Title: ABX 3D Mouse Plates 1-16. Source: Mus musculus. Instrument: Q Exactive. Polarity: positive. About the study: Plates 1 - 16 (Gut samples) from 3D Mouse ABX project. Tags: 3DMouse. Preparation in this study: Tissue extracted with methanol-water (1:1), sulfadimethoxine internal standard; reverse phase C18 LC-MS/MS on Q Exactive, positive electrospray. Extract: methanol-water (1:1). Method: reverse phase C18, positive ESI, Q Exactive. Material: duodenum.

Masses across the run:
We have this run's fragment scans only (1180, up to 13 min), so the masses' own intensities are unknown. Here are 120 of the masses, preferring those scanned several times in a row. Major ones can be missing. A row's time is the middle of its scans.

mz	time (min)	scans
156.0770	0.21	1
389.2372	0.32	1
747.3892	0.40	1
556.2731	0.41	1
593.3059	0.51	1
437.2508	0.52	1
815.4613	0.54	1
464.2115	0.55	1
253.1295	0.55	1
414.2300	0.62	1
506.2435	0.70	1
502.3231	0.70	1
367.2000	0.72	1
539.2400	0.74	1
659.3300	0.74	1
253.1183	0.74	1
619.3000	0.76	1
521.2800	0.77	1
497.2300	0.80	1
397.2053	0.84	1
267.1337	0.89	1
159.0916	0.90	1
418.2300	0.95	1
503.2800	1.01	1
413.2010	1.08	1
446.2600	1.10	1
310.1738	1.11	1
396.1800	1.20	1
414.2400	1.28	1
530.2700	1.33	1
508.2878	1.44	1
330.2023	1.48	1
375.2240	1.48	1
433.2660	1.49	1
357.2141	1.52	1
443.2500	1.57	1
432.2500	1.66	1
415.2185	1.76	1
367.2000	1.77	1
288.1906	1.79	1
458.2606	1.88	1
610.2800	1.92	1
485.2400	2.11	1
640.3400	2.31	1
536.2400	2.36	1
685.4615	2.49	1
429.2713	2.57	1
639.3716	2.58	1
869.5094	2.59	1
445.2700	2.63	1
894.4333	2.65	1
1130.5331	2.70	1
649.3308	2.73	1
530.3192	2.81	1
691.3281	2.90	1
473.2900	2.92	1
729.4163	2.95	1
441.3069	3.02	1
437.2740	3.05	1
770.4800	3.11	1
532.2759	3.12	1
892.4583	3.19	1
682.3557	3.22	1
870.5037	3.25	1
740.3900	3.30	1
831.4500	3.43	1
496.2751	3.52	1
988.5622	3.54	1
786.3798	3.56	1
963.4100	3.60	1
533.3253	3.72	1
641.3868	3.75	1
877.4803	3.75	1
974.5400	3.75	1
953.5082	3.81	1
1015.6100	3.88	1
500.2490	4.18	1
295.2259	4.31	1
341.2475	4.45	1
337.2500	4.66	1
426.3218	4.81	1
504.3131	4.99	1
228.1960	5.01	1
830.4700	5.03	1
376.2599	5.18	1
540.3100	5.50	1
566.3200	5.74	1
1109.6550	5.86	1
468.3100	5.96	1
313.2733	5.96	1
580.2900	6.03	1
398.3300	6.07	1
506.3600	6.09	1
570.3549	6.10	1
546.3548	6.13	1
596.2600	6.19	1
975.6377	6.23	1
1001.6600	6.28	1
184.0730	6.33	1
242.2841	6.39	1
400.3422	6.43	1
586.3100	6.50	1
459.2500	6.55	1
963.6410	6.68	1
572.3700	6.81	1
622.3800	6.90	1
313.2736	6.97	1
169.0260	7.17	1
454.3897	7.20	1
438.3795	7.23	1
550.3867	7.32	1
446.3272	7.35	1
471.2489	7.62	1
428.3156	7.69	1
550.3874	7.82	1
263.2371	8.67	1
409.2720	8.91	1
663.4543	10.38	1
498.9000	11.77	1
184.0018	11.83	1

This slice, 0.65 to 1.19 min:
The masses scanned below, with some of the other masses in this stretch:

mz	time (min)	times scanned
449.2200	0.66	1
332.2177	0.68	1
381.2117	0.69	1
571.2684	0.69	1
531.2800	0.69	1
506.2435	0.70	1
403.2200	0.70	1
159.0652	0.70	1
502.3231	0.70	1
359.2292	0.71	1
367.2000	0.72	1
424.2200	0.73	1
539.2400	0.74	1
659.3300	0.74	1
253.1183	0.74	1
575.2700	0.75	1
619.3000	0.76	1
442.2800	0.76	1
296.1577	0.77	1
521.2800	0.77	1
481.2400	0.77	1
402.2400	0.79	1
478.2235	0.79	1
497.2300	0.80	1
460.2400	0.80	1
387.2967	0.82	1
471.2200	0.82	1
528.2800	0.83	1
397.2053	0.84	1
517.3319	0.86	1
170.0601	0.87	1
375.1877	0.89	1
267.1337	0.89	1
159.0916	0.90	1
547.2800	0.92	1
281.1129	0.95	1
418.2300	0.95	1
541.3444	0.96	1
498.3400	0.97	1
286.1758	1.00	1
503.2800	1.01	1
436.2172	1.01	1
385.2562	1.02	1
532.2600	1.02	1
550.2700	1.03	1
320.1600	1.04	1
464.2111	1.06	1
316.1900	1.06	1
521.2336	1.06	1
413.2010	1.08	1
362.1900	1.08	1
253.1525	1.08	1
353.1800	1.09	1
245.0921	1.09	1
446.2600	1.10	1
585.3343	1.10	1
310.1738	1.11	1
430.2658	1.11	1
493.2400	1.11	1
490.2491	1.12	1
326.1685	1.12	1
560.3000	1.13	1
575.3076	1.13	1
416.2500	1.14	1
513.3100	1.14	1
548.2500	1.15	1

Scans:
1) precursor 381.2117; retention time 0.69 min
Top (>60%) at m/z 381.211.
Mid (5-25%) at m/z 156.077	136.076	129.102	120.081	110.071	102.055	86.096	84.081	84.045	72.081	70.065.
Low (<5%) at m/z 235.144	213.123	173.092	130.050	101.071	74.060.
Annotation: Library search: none. Formula candidates: C18H29N4O5+ 0.46. Fragments with one fitting formula: 173.092 C7H13N2O3+, 156.077 C6H10N3O2+, 136.076 C8H10NO+, 130.050 C5H8NO3+, 120.081 C8H10N+, 110.071 C5H8N3+, 102.055 C4H8NO2+, 101.071 C4H9N2O+, 86.096 C5H12N+, 84.081 C5H10N+, 84.045 C4H6NO+, 74.060 C3H8NO+, 72.081 C4H10N+, 70.065 C4H8N+. Often a marker: 136.076 (tyrosine immonium), 120.081 (phenylalanine immonium), 110.071 (histidine immonium); isomers are possible.

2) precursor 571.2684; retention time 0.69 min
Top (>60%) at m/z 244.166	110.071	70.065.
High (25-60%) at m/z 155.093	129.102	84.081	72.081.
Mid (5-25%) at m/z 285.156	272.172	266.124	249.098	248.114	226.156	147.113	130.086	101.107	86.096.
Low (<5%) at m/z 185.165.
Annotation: [M+H]+ of C23H38N8O7S; probably CSCCC(NC(=O)C(NC(=O)CNC(=O)C(CCC(N)=O)NC(=O)C(N)Cc1cnc[nH]1)C(C)C)C(=O)O or a near isomer. (p = 0.70).
Assigned peaks:
- 70.065 C4H8N+
- 72.081 C4H10N+
- 84.081 C5H10N+
- 86.096 C5H12N+
- 101.107 C5H13N2+
- 110.071 C5H8N3+
- 130.086 C6H12NO2+
- 147.113 C6H15N2O2+
- 155.093 C6H11N4O+
- 185.165 C10H21N2O+
- 226.156 C11H20N3O2+
- 244.166 C11H22N3O3+
- 272.172 C11H22N5O3+

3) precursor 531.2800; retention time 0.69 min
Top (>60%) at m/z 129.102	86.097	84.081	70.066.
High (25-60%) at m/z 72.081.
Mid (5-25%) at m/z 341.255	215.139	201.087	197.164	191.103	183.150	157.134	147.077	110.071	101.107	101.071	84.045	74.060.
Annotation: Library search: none. No formula scored well. Fragments with one fitting formula: 157.134 C8H17N2O+, 147.077 C5H11N2O3+, 110.071 C5H8N3+, 101.107 C5H13N2+, 101.071 C4H9N2O+, 86.097 C5H12N+, 84.081 C5H10N+, 84.045 C4H6NO+, 74.060 C3H8NO+, 72.081 C4H10N+, 70.066 C4H8N+. Often a marker: 86.097 (leucine or isoleucine immonium), 84.081 (lysine or pipecolate immonium), 84.045 (glutamate or glutamine fragment); isomers are possible.

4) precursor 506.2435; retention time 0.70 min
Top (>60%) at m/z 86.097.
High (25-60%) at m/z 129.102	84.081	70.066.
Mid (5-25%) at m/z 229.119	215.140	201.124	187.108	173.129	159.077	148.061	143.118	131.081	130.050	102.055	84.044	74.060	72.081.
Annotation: Best ion formula, uncertain: C20H36N5O10+. Another ion of the same compound would help confirm this. (p = 0.56).
Assigned peaks:
- 70.066 C4H8N+
- 72.081 C4H10N+
- 74.060 C3H8NO+
- 84.044 C4H6NO+
- 84.081 C5H10N+
- 86.097 C5H12N+
- 102.055 C4H8NO2+
- 130.050 C5H8NO3+
- 131.081 C5H11N2O2+
- 143.118 C7H15N2O+
- 148.061 C5H10NO4+
- 159.077 C6H11N2O3+
- 173.129 C8H17N2O2+
- 187.108 C8H15N2O3+
- 201.124 C9H17N2O3+
- 215.140 C10H19N2O3+
- 229.119 C10H17N2O4+

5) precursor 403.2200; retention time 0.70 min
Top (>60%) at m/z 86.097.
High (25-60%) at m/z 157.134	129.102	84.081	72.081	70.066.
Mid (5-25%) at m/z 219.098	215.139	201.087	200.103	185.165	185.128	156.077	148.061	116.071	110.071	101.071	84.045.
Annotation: Best ion formula, uncertain: C17H31N4O7+. (p = 0.53).
Assigned peaks:
- 70.066 C4H8N+
- 72.081 C4H10N+
- 84.045 C4H6NO+
- 84.081 C5H10N+
- 86.097 C5H12N+
- 101.071 C4H9N2O+
- 110.071 C5H8N3+
- 116.071 C5H10NO2+
- 148.061 C5H10NO4+
- 156.077 C6H10N3O2+
- 157.134 C8H17N2O+
- 185.128 C9H17N2O2+
- 185.165 C10H21N2O+
- 200.103 C8H14N3O3+
- 201.087 C8H13N2O4+
- 215.139 C10H19N2O3+
- 219.098 C8H15N2O5+

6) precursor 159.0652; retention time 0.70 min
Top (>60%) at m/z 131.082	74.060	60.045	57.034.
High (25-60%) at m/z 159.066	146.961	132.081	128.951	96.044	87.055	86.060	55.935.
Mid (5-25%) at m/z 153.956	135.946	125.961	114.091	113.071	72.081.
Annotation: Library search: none. No formula scored well. Fragments with one fitting formula: 113.071 C5H9N2O+, 96.044 C5H6NO+, 87.055 C3H7N2O+, 86.060 C4H8NO+, 57.034 C3H5O+.

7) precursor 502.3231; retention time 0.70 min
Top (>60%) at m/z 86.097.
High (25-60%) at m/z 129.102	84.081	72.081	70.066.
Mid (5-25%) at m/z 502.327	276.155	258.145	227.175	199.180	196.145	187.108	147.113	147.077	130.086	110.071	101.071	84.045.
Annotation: Likely formula C23H43N5O7 ([M+H]+, ion C23H44N5O7+). A better scan would help confirm this. (p = 0.91).
Assigned peaks:
- 70.066 C4H8N+
- 72.081 C4H10N+
- 84.045 C4H6NO+
- 84.081 C5H10N+
- 86.097 C5H12N+
- 101.071 C4H9N2O+
- 110.071 C5H8N3+
- 130.086 C6H12NO2+
- 147.077 C5H11N2O3+
- 147.113 C6H15N2O2+
- 187.108 C8H15N2O3+
- 196.145 C10H18N3O+
- 199.180 C11H23N2O+
- 227.175 C12H23N2O2+
- 258.145 C11H20N3O4+
- 276.155 C11H22N3O5+
- 502.327 C23H44N5O7+ precursor

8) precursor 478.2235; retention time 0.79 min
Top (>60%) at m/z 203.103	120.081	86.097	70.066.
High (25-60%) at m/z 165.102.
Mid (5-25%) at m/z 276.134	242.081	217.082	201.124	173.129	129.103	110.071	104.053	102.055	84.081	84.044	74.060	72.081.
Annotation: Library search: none. No formula scored well. Fragments with one fitting formula: 165.102 C9H13N2O+, 120.081 C8H10N+, 110.071 C5H8N3+, 102.055 C4H8NO2+, 86.097 C5H12N+, 84.081 C5H10N+, 84.044 C4H6NO+, 74.060 C3H8NO+, 72.081 C4H10N+, 70.066 C4H8N+. Often a marker: 120.081 (phenylalanine immonium), 86.097 (leucine or isoleucine immonium), 84.044 (glutamate or glutamine fragment); isomers are possible.

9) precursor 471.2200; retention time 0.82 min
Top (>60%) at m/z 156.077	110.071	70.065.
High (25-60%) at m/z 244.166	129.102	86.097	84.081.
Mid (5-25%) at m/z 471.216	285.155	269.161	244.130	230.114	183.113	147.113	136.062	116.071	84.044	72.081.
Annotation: Likely formula C19H30N6O8 ([M+H]+, ion C19H31N6O8+). (p = 0.89). Likely class: Polypeptides.
Ranked candidates for C19H30N6O8 [M+H]+:
- CC(C)CC(NC(=O)C(CC(=O)O)NC(=O)C(N)CO)C(=O)NC(Cc1cnc[nH]1)C(=O)O (in silico): 0.05
- CCC(C)C(NC(=O)C(CC(=O)O)NC(=O)C(N)CO)C(=O)NC(Cc1cnc[nH]1)C(=O)O (in silico): 0.05
- none of these: 0.90
Assigned peaks:
- 70.065 C4H8N+
- 72.081 C4H10N+
- 84.044 C4H6NO+
- 84.081 C5H10N+
- 86.097 C5H12N+
- 110.071 C5H8N3+
- 116.071 C5H10NO2+
- 136.062 C5H6N5+
- 147.113 C6H15N2O2+
- 156.077 C6H10N3O2+
- 183.113 C9H15N2O2+
- 230.114 C9H16N3O4+
- 244.130 C10H18N3O4+
- 244.166 C11H22N3O3+
- 471.216 C19H31N6O8+ precursor

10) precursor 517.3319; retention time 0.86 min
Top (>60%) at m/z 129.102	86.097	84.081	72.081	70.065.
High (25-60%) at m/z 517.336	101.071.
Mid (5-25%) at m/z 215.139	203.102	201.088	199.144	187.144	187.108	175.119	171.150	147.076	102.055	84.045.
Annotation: Best ion formula, uncertain: C23H45N6O7+. (p = 0.67).
Assigned peaks:
- 70.065 C4H8N+
- 72.081 C4H10N+
- 84.045 C4H6NO+
- 84.081 C5H10N+
- 86.097 C5H12N+
- 101.071 C4H9N2O+
- 102.055 C4H8NO2+
- 147.076 C5H11N2O3+
- 171.150 C9H19N2O+
- 175.119 C6H15N4O2+
- 187.108 C8H15N2O3+
- 187.144 C9H19N2O2+
- 199.144 C10H19N2O2+
- 203.102 C8H15N2O4+
- 215.139 C10H19N2O3+
- 517.336 C23H45N6O7+ precursor

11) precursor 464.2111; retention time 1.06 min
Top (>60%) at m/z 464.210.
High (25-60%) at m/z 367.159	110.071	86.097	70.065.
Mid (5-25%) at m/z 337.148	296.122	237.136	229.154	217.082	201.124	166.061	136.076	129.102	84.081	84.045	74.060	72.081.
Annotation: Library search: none. No formula scored well. Fragments with one fitting formula: 136.076 C8H10NO+, 110.071 C5H8N3+, 86.097 C5H12N+, 84.081 C5H10N+, 84.045 C4H6NO+, 74.060 C3H8NO+, 72.081 C4H10N+, 70.065 C4H8N+. Often a marker: 136.076 (tyrosine immonium), 110.071 (histidine immonium), 86.097 (leucine or isoleucine immonium); isomers are possible.

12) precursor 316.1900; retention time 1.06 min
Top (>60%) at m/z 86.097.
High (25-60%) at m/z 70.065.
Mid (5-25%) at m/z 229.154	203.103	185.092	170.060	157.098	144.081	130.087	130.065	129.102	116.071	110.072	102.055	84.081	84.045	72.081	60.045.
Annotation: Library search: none. Formula candidates: C19H26NO3+ 0.23. Fragments with one fitting formula: 144.081 C10H10N+, 130.087 C6H12NO2+, 130.065 C9H8N+, 116.071 C5H10NO2+, 110.072 C5H8N3+, 102.055 C4H8NO2+, 86.097 C5H12N+, 84.081 C5H10N+, 84.045 C4H6NO+, 72.081 C4H10N+, 70.065 C4H8N+, 60.045 C2H6NO+. Often a marker: 86.097 (leucine or isoleucine immonium), 84.081 (lysine or pipecolate immonium), 70.065 (proline immonium); isomers are possible.

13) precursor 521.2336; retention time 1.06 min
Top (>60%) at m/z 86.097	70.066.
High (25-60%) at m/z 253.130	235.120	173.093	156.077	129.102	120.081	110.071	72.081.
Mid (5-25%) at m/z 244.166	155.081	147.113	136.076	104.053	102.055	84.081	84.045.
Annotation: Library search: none. No formula scored well. Fragments with one fitting formula: 173.093 C7H13N2O3+, 147.113 C6H15N2O2+, 120.081 C8H10N+, 110.071 C5H8N3+, 102.055 C4H8NO2+, 86.097 C5H12N+, 84.081 C5H10N+, 84.045 C4H6NO+, 72.081 C4H10N+, 70.066 C4H8N+. Often a marker: 120.081 (phenylalanine immonium), 110.071 (histidine immonium), 86.097 (leucine or isoleucine immonium); isomers are possible.

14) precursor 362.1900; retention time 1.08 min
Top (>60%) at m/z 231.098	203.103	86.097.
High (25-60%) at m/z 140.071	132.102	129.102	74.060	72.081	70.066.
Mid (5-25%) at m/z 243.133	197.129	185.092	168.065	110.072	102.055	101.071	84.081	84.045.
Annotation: Likely formula C15H27N3O7 ([M+H]+, ion C15H28N3O7+). (p = 0.98).
Ranked candidates for C15H27N3O7 [M+H]+:
- Thr-Glu-Leu, CC(C)CC(NC(=O)C(CCC(=O)O)NC(=O)C(N)C(C)O)C(=O)O: 0.25
- Thr-Glu-Ile, CCC(C)C(NC(=O)C(CCC(=O)O)NC(=O)C(N)C(C)O)C(=O)O: 0.09
- none of these: 0.66
Assigned peaks:
- 70.066 C4H8N+
- 72.081 C4H10N+
- 74.060 C3H8NO+
- 84.045 C4H6NO+
- 84.081 C5H10N+
- 86.097 C5H12N+
- 101.071 C4H9N2O+
- 102.055 C4H8NO2+
- 110.072 C5H8N3+
- 132.102 C6H14NO2+
- 140.071 C7H10NO2+
- 168.065 C8H10NO3+
- 185.092 C8H13N2O3+
- 197.129 C10H17N2O2+
- 203.103 C8H15N2O4+
- 231.098 C9H15N2O5+
- 243.133 C11H19N2O4+

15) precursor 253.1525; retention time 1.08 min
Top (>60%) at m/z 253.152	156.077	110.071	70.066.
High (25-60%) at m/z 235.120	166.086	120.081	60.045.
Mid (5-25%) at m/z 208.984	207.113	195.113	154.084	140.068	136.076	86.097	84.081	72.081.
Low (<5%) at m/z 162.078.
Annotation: Likely formula C11H22N2O3 ([M+Na]+, ion C11H22N2NaO3+).

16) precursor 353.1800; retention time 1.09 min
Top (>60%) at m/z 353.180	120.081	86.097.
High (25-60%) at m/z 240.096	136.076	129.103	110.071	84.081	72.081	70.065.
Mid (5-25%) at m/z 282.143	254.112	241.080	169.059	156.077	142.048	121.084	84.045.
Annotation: Best ion formula, uncertain: C14H26N4NaO5+. Another ion of the same compound would help confirm this. (p = 0.58).
Assigned peaks:
- 70.065 C4H8N+
- 72.081 C4H10N+
- 84.045 C4H6NO+
- 84.081 C5H10N+
- 86.097 C5H12N+
- 110.071 C5H8N3+
- 120.081 C8H10N+
- 136.076 C8H10NO+
- 142.048 C4H9NNaO3+
- 156.077 C6H10N3O2+
- 169.059 C5H10N2NaO3+
- 240.096 C8H15N3NaO4+
- 241.080 C8H14N2NaO5+
- 254.112 C9H17N3NaO4+
- 282.143 C11H21N3NaO4+
- 353.180 C14H26N4NaO5+ precursor

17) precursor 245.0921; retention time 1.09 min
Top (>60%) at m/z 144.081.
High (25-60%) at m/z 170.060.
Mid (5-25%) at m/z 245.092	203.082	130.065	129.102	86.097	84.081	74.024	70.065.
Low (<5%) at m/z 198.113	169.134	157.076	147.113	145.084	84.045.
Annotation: Best ion formula, uncertain: C13H13N2O3+. Another ion of the same compound would help confirm this. (p = 0.73).
Assigned peaks:
- 70.065 C4H8N+
- 74.024 C2H4NO2+
- 130.065 C9H8N+
- 144.081 C10H10N+
- 170.060 C11H8NO+
- 203.082 C11H11N2O2+
- 245.092 C13H13N2O3+ precursor

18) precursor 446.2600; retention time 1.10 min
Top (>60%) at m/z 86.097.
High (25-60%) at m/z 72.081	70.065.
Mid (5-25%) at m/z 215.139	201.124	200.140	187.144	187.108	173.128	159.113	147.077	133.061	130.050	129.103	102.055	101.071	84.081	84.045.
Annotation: Likely formula C19H35N5O7 ([M+H]+, ion C19H36N5O7+). (p = 0.87).
Assigned peaks:
- 70.065 C4H8N+
- 72.081 C4H10N+
- 84.045 C4H6NO+
- 84.081 C5H10N+
- 86.097 C5H12N+
- 101.071 C4H9N2O+
- 102.055 C4H8NO2+
- 130.050 C5H8NO3+
- 133.061 C4H9N2O3+
- 147.077 C5H11N2O3+
- 159.113 C7H15N2O2+
- 173.128 C8H17N2O2+
- 187.108 C8H15N2O3+
- 187.144 C9H19N2O2+
- 200.140 C9H18N3O2+
- 201.124 C9H17N2O3+
- 215.139 C10H19N2O3+

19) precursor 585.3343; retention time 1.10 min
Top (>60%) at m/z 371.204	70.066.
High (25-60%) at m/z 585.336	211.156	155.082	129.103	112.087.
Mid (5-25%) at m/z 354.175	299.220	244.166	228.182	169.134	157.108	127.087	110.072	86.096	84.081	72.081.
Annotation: Likely formula C25H44N8O8 ([M+H]+, ion C25H45N8O8+). A better scan would help confirm this. (p = 0.74).
Assigned peaks:
- 70.066 C4H8N+
- 72.081 C4H10N+
- 84.081 C5H10N+
- 86.096 C5H12N+
- 110.072 C5H8N3+
- 112.087 C5H10N3+
- 127.087 C6H11N2O+
- 155.082 C7H11N2O2+
- 157.108 C6H13N4O+
- 169.134 C9H17N2O+
- 211.156 C10H19N4O+
- 228.182 C10H22N5O+
- 244.166 C11H22N3O3+
- 299.220 C13H27N6O2+
- 371.204 C15H27N6O5+
- 585.336 C25H45N8O8+ precursor

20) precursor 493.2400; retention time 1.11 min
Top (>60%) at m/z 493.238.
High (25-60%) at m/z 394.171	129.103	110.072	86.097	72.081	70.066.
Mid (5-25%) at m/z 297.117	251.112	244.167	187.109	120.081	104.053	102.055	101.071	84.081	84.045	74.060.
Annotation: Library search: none. No formula scored well. Fragments with one fitting formula: 120.081 C8H10N+, 102.055 C4H8NO2+, 101.071 C4H9N2O+, 86.097 C5H12N+, 84.081 C5H10N+, 84.045 C4H6NO+, 74.060 C3H8NO+, 72.081 C4H10N+, 70.066 C4H8N+. Often a marker: 120.081 (phenylalanine immonium), 86.097 (leucine or isoleucine immonium), 84.081 (lysine or pipecolate immonium); isomers are possible.

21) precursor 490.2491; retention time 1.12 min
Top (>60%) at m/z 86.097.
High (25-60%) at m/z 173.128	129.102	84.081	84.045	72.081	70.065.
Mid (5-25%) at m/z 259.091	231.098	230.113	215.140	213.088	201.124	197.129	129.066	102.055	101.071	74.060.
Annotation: Best ion formula, uncertain: C20H36N5O9+. (p = 0.53).
Assigned peaks:
- 70.065 C4H8N+
- 72.081 C4H10N+
- 74.060 C3H8NO+
- 84.045 C4H6NO+
- 84.081 C5H10N+
- 86.097 C5H12N+
- 101.071 C4H9N2O+
- 102.055 C4H8NO2+
- 129.066 C5H9N2O2+
- 173.128 C8H17N2O2+
- 197.129 C10H17N2O2+
- 201.124 C9H17N2O3+
- 213.088 C9H13N2O4+
- 215.140 C10H19N2O3+
- 230.113 C9H16N3O4+
- 231.098 C9H15N2O5+

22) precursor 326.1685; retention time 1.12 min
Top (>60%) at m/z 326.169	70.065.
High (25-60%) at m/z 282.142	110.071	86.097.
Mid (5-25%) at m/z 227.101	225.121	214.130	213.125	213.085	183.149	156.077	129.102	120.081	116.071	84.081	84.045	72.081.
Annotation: Likely formula C13H25N3O5 ([M+Na]+, ion C13H25N3NaO5+). (p = 0.71).
Assigned peaks:
- 70.065 C4H8N+
- 72.081 C4H10N+
- 84.045 C4H6NO+
- 84.081 C5H10N+
- 86.097 C5H12N+
- 110.071 C5H8N3+
- 116.071 C5H10NO2+
- 120.081 C8H10N+
- 156.077 C6H10N3O2+
- 183.149 C10H19N2O+
- 213.085 C7H14N2NaO4+
- 213.125 C10H17N2O3+
- 225.121 C9H18N2NaO3+
- 227.101 C8H16N2NaO4+
- 282.142 C11H21N3NaO4+
- 326.169 C13H25N3NaO5+ precursor

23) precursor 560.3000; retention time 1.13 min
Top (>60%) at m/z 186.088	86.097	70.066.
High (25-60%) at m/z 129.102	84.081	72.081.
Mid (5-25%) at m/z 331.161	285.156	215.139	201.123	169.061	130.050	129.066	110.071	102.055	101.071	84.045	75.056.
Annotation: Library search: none. Formula candidates: C26H46N3O8S+ 0.19. Fragments with one fitting formula: 169.061 C7H9N2O3+, 130.050 C5H8NO3+, 129.066 C5H9N2O2+, 110.071 C5H8N3+, 102.055 C4H8NO2+, 101.071 C4H9N2O+, 86.097 C5H12N+, 84.081 C5H10N+, 84.045 C4H6NO+, 75.056 C2H7N2O+, 72.081 C4H10N+, 70.066 C4H8N+. Often a marker: 110.071 (histidine immonium), 86.097 (leucine or isoleucine immonium), 84.081 (lysine or pipecolate immonium); isomers are possible.

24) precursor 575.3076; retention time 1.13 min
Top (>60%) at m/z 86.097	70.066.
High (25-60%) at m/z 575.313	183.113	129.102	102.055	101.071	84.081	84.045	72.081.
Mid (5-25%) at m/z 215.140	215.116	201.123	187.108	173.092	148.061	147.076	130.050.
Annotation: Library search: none. No formula scored well. Fragments with one fitting formula: 173.092 C7H13N2O3+, 147.076 C5H11N2O3+, 130.050 C5H8NO3+, 102.055 C4H8NO2+, 101.071 C4H9N2O+, 86.097 C5H12N+, 84.081 C5H10N+, 84.045 C4H6NO+, 72.081 C4H10N+, 70.066 C4H8N+. Often a marker: 86.097 (leucine or isoleucine immonium), 84.081 (lysine or pipecolate immonium), 84.045 (glutamate or glutamine fragment); isomers are possible.

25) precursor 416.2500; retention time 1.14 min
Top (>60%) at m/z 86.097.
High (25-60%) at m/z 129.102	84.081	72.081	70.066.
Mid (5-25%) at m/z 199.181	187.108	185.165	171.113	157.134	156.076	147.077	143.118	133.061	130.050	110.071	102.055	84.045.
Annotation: Likely formula C18H33N5O6 ([M+H]+, ion C18H34N5O6+). (p = 0.89).
Assigned peaks:
- 70.066 C4H8N+
- 72.081 C4H10N+
- 84.045 C4H6NO+
- 84.081 C5H10N+
- 86.097 C5H12N+
- 102.055 C4H8NO2+
- 110.071 C5H8N3+
- 130.050 C5H8NO3+
- 133.061 C4H9N2O3+
- 143.118 C7H15N2O+
- 147.077 C5H11N2O3+
- 156.076 C6H10N3O2+
- 157.134 C8H17N2O+
- 171.113 C8H15N2O2+
- 185.165 C10H21N2O+
- 187.108 C8H15N2O3+
- 199.181 C11H23N2O+

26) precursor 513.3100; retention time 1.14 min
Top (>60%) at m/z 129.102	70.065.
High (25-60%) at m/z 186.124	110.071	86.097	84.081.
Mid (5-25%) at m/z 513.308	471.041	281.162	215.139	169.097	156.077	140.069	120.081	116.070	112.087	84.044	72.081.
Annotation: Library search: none. Formula candidates: C25H45N4O5S+ 0.17. Fragments with one fitting formula: 156.077 C6H10N3O2+, 120.081 C8H10N+, 116.070 C5H10NO2+, 112.087 C5H10N3+, 110.071 C5H8N3+, 86.097 C5H12N+, 84.081 C5H10N+, 84.044 C4H6NO+, 72.081 C4H10N+, 70.065 C4H8N+. Often a marker: 110.071 (histidine immonium), 86.097 (leucine or isoleucine immonium), 84.081 (lysine or pipecolate immonium); isomers are possible.

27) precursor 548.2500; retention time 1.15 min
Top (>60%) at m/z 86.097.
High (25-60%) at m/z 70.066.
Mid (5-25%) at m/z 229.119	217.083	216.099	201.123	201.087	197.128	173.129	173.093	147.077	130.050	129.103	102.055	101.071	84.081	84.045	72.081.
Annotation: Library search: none. No formula scored well. Fragments with one fitting formula: 173.093 C7H13N2O3+, 147.077 C5H11N2O3+, 130.050 C5H8NO3+, 102.055 C4H8NO2+, 101.071 C4H9N2O+, 86.097 C5H12N+, 84.081 C5H10N+, 84.045 C4H6NO+, 72.081 C4H10N+, 70.066 C4H8N+. Often a marker: 86.097 (leucine or isoleucine immonium), 84.081 (lysine or pipecolate immonium), 70.066 (proline immonium); isomers are possible.

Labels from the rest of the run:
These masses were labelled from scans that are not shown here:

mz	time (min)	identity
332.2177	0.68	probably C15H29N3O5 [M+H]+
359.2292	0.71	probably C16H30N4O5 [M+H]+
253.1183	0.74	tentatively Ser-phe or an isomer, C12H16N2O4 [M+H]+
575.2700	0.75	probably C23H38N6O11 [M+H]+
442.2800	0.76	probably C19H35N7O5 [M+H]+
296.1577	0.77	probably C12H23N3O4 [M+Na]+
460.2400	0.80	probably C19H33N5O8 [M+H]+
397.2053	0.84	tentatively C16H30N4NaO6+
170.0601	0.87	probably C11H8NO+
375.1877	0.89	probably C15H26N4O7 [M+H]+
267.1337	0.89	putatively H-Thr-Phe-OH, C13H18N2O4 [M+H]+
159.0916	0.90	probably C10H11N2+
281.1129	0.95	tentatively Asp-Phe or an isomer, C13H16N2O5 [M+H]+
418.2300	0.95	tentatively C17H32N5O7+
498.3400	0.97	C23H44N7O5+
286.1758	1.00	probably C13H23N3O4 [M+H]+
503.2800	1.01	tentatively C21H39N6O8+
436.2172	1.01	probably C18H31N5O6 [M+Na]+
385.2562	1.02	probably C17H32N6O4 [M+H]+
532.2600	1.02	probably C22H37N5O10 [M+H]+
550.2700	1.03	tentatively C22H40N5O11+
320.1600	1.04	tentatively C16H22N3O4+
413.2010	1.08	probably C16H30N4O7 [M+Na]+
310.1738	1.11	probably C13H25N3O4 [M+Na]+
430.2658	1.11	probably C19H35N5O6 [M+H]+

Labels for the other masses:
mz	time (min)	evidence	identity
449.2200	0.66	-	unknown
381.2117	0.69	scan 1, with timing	probably [M+Na]+ of the molecule that gives 359.2292 (C16H30N4O5)
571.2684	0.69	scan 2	likely CSCCC(NC(=O)C(NC(=O)CNC(=O)C(CCC(N)=O)NC(=O)C(N)Cc1cnc[nH]1)C(C)C)C(=O)O or an isomer, C23H38N8O7S [M+H]+
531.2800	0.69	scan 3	unknown
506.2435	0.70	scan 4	tentatively C20H36N5O10+
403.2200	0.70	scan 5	tentatively C17H31N4O7+
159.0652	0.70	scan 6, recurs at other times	unknown (perhaps background, or a peak's tail)
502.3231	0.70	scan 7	probably C23H43N5O7 [M+H]+
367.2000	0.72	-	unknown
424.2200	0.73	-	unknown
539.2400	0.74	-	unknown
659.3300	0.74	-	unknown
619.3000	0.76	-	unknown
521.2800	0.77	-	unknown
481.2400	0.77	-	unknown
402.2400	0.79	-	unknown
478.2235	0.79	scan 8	unknown
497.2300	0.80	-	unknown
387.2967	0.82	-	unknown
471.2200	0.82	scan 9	probably C19H30N6O8 [M+H]+
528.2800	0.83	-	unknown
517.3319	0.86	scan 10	tentatively C23H45N6O7+
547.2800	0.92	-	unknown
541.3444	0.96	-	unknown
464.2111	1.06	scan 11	unknown
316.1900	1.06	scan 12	unknown
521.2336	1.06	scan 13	unknown
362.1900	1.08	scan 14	probably C15H27N3O7 [M+H]+
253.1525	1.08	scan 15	probably C11H22N2O3 [M+Na]+
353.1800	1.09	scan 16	tentatively C14H26N4NaO5+
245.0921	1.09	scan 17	tentatively C13H13N2O3+
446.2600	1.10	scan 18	probably C19H35N5O7 [M+H]+
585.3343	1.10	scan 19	probably C25H44N8O8 [M+H]+
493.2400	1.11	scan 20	unknown
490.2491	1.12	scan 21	tentatively C20H36N5O9+
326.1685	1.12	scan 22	probably C13H25N3O5 [M+Na]+
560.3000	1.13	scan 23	unknown
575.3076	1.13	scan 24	unknown
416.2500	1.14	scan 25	probably C18H33N5O6 [M+H]+
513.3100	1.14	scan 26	unknown
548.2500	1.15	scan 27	unknown

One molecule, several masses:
- At 0.71 min, 2 masses probably come from one molecule, C16H30N4O5: 359.2292 [M+H]+ and 381.2117 [M+Na]+.